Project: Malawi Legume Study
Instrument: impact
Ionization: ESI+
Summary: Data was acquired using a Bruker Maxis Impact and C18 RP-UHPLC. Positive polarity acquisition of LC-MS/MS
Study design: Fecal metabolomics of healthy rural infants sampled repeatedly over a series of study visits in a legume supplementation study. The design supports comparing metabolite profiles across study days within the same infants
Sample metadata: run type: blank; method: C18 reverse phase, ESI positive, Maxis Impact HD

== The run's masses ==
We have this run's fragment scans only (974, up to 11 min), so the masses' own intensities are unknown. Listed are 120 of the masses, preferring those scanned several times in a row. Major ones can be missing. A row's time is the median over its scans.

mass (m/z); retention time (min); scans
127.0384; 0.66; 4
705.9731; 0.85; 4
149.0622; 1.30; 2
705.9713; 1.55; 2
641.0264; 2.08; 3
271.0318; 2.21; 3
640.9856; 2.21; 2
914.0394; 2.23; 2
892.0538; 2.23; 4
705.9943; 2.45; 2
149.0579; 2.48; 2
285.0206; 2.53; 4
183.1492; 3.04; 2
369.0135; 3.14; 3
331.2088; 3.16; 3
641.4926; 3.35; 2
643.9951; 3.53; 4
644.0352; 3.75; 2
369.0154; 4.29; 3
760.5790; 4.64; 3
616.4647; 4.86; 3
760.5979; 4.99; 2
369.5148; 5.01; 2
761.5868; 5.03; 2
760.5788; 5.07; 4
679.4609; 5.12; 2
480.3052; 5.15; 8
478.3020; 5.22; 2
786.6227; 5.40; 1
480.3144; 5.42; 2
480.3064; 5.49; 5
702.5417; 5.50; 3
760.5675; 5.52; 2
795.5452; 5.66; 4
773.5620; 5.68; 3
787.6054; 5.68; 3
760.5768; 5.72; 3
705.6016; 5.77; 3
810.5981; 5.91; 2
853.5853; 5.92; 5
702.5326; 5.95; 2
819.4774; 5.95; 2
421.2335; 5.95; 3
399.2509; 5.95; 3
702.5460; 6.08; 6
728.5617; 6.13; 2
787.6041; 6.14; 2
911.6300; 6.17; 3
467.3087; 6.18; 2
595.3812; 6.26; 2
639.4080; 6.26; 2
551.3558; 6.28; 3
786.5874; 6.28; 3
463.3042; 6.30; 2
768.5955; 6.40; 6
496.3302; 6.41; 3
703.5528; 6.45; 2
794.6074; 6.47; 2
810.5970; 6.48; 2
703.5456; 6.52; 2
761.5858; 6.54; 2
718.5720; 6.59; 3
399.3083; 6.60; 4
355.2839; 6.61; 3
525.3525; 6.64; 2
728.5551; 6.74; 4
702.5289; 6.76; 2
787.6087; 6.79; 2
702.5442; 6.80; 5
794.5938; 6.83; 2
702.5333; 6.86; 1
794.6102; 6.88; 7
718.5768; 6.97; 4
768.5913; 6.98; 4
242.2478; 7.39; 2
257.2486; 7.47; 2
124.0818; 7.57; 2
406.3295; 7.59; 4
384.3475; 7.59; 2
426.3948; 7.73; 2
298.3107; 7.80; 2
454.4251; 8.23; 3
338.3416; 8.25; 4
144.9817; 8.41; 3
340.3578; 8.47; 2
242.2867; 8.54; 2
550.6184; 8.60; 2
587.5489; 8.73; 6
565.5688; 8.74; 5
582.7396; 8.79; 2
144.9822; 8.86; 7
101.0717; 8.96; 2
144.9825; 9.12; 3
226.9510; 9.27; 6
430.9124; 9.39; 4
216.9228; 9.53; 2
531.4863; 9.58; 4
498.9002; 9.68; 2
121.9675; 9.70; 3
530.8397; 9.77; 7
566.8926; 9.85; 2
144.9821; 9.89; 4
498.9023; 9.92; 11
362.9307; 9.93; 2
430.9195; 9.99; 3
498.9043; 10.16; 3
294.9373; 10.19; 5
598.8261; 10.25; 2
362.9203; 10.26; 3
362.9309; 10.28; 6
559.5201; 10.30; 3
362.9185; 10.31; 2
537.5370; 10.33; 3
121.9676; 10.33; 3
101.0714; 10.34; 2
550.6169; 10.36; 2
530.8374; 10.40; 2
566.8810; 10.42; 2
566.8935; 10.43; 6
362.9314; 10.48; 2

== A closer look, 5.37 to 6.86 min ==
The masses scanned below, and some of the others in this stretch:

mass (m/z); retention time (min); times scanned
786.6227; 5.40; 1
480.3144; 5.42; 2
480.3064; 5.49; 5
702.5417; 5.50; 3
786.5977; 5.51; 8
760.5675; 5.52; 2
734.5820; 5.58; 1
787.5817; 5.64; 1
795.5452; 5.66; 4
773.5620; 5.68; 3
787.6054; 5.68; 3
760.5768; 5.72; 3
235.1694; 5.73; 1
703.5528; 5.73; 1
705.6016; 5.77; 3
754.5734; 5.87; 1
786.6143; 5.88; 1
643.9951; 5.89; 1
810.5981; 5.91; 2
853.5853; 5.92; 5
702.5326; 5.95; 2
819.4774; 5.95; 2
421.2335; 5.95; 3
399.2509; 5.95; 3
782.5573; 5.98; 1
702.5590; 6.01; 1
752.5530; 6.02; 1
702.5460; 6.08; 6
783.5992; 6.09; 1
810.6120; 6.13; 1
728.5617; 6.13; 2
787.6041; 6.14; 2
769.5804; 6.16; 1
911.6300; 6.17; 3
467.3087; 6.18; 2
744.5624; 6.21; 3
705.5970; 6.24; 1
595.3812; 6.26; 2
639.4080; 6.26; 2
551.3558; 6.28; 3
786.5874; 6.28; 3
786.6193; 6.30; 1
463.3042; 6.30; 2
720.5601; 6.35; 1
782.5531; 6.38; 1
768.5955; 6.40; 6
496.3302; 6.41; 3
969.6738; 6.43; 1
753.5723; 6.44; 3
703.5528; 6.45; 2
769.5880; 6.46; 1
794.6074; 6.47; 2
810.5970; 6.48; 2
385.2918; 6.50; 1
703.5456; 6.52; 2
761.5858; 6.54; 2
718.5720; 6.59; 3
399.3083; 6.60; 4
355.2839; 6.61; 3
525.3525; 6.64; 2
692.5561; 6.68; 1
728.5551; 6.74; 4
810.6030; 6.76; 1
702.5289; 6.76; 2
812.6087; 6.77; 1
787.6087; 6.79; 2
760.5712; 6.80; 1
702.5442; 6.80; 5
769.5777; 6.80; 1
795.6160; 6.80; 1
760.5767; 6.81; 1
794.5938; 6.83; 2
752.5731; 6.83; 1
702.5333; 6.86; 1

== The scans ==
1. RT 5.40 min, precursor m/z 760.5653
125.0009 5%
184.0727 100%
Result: Ion formula probably C40H79N3O8P+.
Peak formulas, by exact mass:
125.0009 = C2H6O4P+
Possible structures for C40H79N3O8P [M+H]+ (probability):
CCCCCCCCCCCCCCCC(=O)OCC(COP(=O)(O)OCC[N+](C)(C)C)OC(=O)CCCCCCCCCCC1(CCCC)N=N1, p=13%
CCCCCCCCCCCCCC(=O)OCC(COP(=O)(O)OCC[N+](C)(C)C)OC(=O)CCCCC1(CCCCCCCCCCCC)N=N1, p=6%
CCCCCCCCCCCCCCCC(=O)OCC(COP(=O)(O)OCC[N+](C)(C)C)OC(=O)CCCCC1(CCCCCCCCCC)N=N1, p=5%
CCCCCCCCCCCCCC(=O)OCC(COP(=O)(O)OCC[N+](C)(C)C)OC(=O)CCCCCCCCCCCCC1(CCCC)N=N1, p=5%
not listed, p=71%

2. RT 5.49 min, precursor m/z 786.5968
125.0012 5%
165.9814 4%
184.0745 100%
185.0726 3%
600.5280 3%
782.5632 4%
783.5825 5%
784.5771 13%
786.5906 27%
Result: phosphatidylcholine; PC 36:2; C44H84NO8P; [M+H]+.

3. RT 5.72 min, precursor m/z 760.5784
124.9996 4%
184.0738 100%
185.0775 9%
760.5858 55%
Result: Likely the lipid PC 34:2 (C42H80NO8P, [M+H]+). What was isolated is the M+2 isotope of that ion.

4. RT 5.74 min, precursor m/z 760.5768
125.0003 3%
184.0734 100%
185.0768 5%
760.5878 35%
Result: Likely the lipid PC 34:2 (C42H80NO8P, [M+H]+). What was isolated is the M+2 isotope of that ion.

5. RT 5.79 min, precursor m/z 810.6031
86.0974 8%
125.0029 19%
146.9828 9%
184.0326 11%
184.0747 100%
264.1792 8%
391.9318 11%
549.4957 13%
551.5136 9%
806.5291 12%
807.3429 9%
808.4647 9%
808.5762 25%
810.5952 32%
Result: Likely the lipid PC 38:4 (C46H84NO8P, [M+H]+).
Peak formulas, by exact mass:
810.5952 = precursor
264.1792 = C12H26NO5+
86.0974 = C5H12N+

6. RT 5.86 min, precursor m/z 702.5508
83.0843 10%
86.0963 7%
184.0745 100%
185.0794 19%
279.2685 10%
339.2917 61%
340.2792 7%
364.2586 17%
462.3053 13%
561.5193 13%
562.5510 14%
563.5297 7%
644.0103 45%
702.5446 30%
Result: No confident match or formula.

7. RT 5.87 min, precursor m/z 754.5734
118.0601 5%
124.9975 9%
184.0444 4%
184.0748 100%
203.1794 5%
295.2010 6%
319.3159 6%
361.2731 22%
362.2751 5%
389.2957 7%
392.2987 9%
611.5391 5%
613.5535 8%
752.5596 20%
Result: Ion formula probably C43H81NO7P+. Class: Glycerophospholipids.
Peak formulas, by exact mass:
613.5535 = C41H73O3+
611.5391 = C41H71O3+
361.2731 = C23H37O3+
203.1794 = C15H23+

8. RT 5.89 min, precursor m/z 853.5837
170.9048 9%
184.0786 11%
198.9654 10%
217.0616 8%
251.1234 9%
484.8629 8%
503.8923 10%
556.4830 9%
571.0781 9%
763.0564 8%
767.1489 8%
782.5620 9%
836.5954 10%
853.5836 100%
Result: Ion formula probably C42H86NaO15+. Another ion of the same compound would help confirm this.

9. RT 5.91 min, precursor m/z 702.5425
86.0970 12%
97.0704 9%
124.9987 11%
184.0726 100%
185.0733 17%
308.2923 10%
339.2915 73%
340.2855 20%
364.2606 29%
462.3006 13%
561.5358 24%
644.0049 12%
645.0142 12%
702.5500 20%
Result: Ion formula probably C39H77NO7P+. Class: Glycerophospholipids.
Peak formulas, by exact mass:
702.5500 = precursor
561.5358 = C34H74O3P+
462.3006 = C23H45NO6P+
364.2606 = C18H39NO4P+
340.2855 = C20H38NO3+
339.2915 = C21H39O3+
184.0726 = C5H15NO4P+
124.9987 = C2H6O4P+
86.0970 = C5H12N+

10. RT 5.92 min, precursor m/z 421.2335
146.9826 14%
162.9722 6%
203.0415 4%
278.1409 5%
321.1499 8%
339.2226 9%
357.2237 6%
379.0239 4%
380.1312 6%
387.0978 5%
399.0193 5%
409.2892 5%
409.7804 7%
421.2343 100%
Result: Ion formula probably C18H39NaO7P+. This scan alone may not settle the call.

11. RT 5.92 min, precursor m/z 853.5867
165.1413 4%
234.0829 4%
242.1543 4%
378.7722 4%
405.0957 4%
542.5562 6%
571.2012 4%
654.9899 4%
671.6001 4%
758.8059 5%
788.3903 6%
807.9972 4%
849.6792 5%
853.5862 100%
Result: Ion formula C42H86NaO15+; adduct and structure open. Another ion of the same compound would help confirm this.

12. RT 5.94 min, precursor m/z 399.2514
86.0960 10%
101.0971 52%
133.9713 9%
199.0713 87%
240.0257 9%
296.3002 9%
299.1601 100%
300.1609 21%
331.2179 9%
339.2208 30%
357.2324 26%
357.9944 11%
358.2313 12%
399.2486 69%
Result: Not annotated.

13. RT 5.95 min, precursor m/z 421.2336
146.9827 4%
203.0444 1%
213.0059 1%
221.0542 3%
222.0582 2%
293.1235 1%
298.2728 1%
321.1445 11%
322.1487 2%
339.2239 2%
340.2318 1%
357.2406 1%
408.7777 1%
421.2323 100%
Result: Tentatively Tri(butoxyethyl)phosphate, CCCCOCCOP(=O)(OCCOCCCC)OCCOCCCC (C18H39O7P, [M+Na]+). Class: Organic phosphoric acids and derivatives.
Peak formulas, by exact mass:
421.2323 = precursor
357.2406 = C16H38O6P+
321.1445 = C12H27NaO6P+
221.0542 = C6H15NaO5P+
203.0444 = C6H13NaO4P+
146.9827 = C2H5NaO4P+
Possible structures for C18H39O7P [M+Na]+ (probability):
Tri(butoxyethyl)phosphate, CCCCOCCOP(=O)(OCCOCCCC)OCCOCCCC, p=69%
not listed, p=31%

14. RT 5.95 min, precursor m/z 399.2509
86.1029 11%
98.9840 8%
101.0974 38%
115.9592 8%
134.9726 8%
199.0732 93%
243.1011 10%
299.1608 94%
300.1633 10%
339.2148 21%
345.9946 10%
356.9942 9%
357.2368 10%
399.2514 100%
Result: Appears at about the same time as scan 13, and the two masses fit one molecule, C18H39O7P, as [M+Na]+ there and [M+H]+ here. [M+H]+ of C18H39O7P; a weak lead is Tri(butoxyethyl)phosphate, CCCCOCCOP(=O)(OCCOCCCC)OCCOCCCC or something close to it. Class: Organic phosphoric acids and derivatives.
Peak formulas, by exact mass:
399.2514 = precursor
299.1608 = C12H28O6P+
243.1011 = C8H20O6P+
199.0732 = C6H16O5P+
101.0974 = C6H13O+
98.9840 = H4O4P+
Possible structures for C18H39O7P [M+H]+ (probability):
Tri(butoxyethyl)phosphate, CCCCOCCOP(=O)(OCCOCCCC)OCCOCCCC, p=55%
tris[1-(2-methylpropoxy)ethyl] phosphate, CC(C)COC(C)OP(=O)(OC(C)OCC(C)C)OC(C)OCC(C)C, p=16%
not listed, p=29%

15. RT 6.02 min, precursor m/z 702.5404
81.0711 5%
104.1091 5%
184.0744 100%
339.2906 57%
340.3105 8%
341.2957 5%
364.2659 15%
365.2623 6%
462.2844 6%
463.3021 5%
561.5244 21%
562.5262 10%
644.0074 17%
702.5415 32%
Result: Ion formula probably C39H77NO7P+. Class: Glycerophospholipids.
Peak formulas, by exact mass:
702.5415 = precursor
561.5244 = C37H69O3+
364.2659 = C25H34NO+
339.2906 = C21H39O3+
81.0711 = C6H9+

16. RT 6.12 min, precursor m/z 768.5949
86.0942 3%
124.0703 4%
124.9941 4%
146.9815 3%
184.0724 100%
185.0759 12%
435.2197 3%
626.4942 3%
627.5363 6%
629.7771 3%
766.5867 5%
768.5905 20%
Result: Likely the lipid PC O-36:4 (C44H82NO7P, [M+H]+).
Peak formulas, by exact mass:
768.5905 = precursor
627.5363 = C41H71O4+
184.0724 = C5H15NO4P+

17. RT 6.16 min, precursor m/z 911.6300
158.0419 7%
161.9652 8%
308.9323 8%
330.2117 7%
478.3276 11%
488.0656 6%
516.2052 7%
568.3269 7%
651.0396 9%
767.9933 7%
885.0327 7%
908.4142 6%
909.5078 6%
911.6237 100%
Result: Ion formula C45H92NaO16+; adduct and structure open. Another ion of the same compound would help confirm this.

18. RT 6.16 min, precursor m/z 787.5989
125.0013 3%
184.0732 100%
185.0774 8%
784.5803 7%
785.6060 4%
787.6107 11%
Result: Ion formula probably C41H85N2NaO8P+. Another ion of the same compound would help confirm this.

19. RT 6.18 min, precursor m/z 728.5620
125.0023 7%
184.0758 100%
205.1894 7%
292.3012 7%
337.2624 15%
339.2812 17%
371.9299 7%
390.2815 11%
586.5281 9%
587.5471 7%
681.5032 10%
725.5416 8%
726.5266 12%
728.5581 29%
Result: Ion formula probably C41H79NO7P+. Class: Glycerophospholipids.
Peak formulas, by exact mass:
728.5581 = precursor
586.5281 = C35H73NO3P+
390.2815 = C27H36NO+
292.3012 = C20H38N+
184.0758 = C12H10NO+

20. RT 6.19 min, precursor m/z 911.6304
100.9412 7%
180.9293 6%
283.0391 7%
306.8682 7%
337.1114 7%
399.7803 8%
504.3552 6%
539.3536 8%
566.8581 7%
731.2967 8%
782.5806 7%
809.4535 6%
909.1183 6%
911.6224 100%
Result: Ion formula probably C45H92NaO16+. Another ion of the same compound would help confirm this.

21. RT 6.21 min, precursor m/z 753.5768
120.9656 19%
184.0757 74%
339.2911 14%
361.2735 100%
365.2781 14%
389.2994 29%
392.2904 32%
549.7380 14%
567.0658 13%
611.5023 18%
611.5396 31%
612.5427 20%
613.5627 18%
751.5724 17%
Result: Unassigned.

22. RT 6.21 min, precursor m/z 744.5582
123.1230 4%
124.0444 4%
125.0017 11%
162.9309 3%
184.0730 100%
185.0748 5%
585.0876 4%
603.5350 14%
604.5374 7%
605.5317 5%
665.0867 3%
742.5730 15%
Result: Ion formula probably C41H79NO8P+. Class: Glycerophospholipids.
Peak formulas, by exact mass:
603.5350 = C39H71O4+
184.0730 = C5H15NO4P+

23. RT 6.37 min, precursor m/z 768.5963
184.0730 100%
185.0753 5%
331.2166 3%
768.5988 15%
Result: Tentatively the lipid PC O-36:4 (C44H82NO7P, [M+H]+).
Peak formulas, by exact mass:
768.5988 = precursor
184.0730 = C5H15NO4P+

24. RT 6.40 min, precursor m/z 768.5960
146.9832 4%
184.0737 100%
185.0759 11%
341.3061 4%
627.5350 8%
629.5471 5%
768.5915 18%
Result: Ion formula probably C44H83NO7P+. This scan alone may not settle the call.
Peak formulas, by exact mass:
768.5915 = precursor
627.5350 = C41H71O4+
341.3061 = C21H41O3+
184.0737 = C5H15NO4P+
146.9832 = C4H4O4P+

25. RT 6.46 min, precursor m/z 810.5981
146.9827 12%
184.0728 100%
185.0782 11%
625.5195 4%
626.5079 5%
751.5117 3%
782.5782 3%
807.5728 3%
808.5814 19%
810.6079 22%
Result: Likely formula C46H84NO8P ([M+H]+, ion C46H85NO8P+). Class: Glycerophospholipids.
Peak formulas, by exact mass:
810.6079 = precursor
626.5079 = C33H73NO7P+
184.0728 = C5H15NO4P+

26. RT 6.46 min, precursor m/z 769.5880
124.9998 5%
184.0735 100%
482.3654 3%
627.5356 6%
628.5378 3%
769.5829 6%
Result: Likely the lipid SM 38:4;O3 (C43H81N2O7P, [M+H]+).
Peak formulas, by exact mass:
184.0735 = C5H15NO4P+
124.9998 = C2H6O4P+

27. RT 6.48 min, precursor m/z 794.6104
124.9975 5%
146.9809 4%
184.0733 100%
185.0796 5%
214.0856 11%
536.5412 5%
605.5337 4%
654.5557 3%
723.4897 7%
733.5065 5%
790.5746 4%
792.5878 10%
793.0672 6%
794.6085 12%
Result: Likely formula C46H84NO7P ([M+H]+, ion C46H85NO7P+). Class: Glycerophospholipids.
Peak formulas, by exact mass:
794.6085 = precursor
536.5412 = C35H70NO2+
184.0733 = C5H15NO4P+

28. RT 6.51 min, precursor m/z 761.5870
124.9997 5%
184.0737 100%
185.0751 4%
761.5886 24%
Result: Likely the lipid PC 34:1 (C42H82NO8P, [M+H]+). What was isolated is the M+1 isotope of that ion.

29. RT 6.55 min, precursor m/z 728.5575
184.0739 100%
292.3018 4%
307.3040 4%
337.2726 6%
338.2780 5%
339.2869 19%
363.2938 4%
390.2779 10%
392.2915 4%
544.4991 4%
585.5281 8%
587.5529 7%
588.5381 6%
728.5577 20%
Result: Ion formula probably C41H79NO7P+. Class: Glycerophospholipids.
Peak formulas, by exact mass:
728.5577 = precursor
588.5381 = C38H70NO3+
587.5529 = C36H76O3P+
585.5281 = C39H69O3+
392.2915 = C20H43NO4P+
339.2869 = C21H39O3+
337.2726 = C21H37O3+
292.3018 = C20H38N+
184.0739 = C5H15NO4P+

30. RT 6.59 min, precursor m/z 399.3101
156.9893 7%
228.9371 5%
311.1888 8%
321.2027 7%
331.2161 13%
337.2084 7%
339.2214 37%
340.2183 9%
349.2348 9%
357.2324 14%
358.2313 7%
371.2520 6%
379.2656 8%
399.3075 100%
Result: Ion formula probably C21H44NaO5+. Another ion of the same compound would help confirm this.

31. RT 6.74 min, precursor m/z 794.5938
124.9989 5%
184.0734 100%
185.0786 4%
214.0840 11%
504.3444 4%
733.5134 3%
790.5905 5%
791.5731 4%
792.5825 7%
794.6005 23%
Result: Likely formula C42H84NO10P ([M+H]+, ion C42H85NO10P+). Class: Glycerophospholipids.
Peak formulas, by exact mass:
794.6005 = precursor
214.0840 = C6H17NO5P+
184.0734 = C5H15NO4P+
124.9989 = C2H6O4P+

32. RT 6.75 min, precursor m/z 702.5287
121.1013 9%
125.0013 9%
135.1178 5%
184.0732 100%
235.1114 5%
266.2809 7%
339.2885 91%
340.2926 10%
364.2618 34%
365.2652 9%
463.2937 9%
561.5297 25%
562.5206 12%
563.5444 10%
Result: No annotation.

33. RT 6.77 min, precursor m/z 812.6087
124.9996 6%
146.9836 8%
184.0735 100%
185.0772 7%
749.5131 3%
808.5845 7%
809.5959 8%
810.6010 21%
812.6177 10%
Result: Likely the lipid PC 38:4 (C46H84NO8P, [M+H]+). What was isolated is the M+2 isotope of that ion.

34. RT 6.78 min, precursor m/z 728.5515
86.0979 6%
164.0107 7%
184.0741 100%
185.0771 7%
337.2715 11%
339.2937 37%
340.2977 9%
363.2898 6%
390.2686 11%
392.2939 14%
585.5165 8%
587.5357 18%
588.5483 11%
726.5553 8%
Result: Precursor loses C2H8NO4P to 587.5357.

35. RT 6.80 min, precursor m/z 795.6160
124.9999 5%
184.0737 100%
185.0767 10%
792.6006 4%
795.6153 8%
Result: Tentatively the lipid PC O-38:5 (C46H84NO7P, [M+H]+). What was isolated is the M+1 isotope of that ion.

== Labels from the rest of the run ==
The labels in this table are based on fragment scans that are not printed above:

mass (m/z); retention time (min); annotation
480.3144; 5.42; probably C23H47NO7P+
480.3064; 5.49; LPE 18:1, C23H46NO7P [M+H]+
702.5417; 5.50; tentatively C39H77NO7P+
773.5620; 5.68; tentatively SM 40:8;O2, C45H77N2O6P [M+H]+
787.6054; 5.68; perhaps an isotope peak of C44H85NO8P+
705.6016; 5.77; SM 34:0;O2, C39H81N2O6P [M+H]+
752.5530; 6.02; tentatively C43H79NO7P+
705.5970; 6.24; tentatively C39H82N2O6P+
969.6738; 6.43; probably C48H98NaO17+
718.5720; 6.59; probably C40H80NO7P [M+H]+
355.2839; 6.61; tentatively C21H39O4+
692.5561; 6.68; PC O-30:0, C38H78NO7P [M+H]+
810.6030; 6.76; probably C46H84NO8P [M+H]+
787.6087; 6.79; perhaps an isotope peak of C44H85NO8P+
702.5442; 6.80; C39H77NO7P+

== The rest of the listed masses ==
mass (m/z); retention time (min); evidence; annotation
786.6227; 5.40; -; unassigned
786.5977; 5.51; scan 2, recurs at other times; PC 36:2, C44H84NO8P [M+H]+ (perhaps background, or a peak's tail)
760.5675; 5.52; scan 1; tentatively C40H79N3O8P+
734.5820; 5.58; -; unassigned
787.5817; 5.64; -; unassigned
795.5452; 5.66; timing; probably [M+Na]+ of the molecule that gives 773.5620 (tentatively SM 40:8;O2)
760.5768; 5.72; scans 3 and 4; perhaps an isotope peak of C42H81NO8P+
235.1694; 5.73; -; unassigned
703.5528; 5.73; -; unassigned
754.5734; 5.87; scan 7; tentatively C43H81NO7P+
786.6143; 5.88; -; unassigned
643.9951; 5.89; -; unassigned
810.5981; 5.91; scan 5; likely PC 38:4, C46H84NO8P [M+H]+
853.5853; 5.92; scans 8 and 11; tentatively C42H86NaO15+
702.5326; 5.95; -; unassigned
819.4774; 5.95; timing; probably [2M+Na]+ of the molecule that gives 399.2509 (tentatively Tri(butoxyethyl)phosphate or an isomer), usually a lab contaminant
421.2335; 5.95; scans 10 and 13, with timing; probably [M+Na]+ of the molecule that gives 399.2509 (tentatively Tri(butoxyethyl)phosphate or an isomer), usually a lab contaminant
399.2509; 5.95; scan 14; tentatively Tri(butoxyethyl)phosphate or an isomer, C18H39O7P [M+H]+, usually a lab contaminant
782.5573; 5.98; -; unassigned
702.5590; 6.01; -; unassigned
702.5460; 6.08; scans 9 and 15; tentatively C39H77NO7P+
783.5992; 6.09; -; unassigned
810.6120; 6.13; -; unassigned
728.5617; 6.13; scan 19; tentatively C41H79NO7P+
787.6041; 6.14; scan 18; tentatively C41H85N2NaO8P+
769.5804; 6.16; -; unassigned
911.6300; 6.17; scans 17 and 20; probably C45H92NaO16+
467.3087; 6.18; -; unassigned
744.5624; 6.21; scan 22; tentatively C41H79NO8P+
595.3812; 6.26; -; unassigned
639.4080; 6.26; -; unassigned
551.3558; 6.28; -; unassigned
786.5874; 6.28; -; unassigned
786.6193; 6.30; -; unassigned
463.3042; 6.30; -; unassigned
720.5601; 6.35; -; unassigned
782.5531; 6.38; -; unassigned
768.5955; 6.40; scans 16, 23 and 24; likely PC O-36:4, C44H82NO7P [M+H]+
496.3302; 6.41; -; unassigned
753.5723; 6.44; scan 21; unassigned
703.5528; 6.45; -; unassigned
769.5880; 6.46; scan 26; likely SM 38:4;O3, C43H81N2O7P [M+H]+
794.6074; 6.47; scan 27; probably C46H84NO7P [M+H]+
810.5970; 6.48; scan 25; probably C46H84NO8P [M+H]+
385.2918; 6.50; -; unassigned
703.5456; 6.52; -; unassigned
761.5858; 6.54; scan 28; perhaps an isotope peak of C42H83NO8P+
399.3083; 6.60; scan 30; tentatively C21H44NaO5+
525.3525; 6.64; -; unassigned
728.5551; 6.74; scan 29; tentatively C41H79NO7P+
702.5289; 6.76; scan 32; unassigned
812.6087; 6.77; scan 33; perhaps an isotope peak of C46H85NO8P+
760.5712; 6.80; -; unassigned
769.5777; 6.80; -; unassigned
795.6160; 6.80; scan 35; perhaps an isotope peak of C46H85NO7P+
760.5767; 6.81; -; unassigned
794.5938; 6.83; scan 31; probably C42H84NO10P [M+H]+
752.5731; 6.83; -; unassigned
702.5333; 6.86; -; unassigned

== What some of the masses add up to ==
- At 5.68 min, 2 masses probably come from one molecule, tentatively SM 40:8;O2 (C45H77N2O6P): 773.5620 [M+H]+ and 795.5452 [M+Na]+.
- At 5.95 min, 3 masses probably come from one molecule, tentatively Tri(butoxyethyl)phosphate or an isomer (C18H39O7P), usually a lab contaminant: 399.2509 [M+H]+, 421.2335 [M+Na]+ and 819.4774 [2M+Na]+.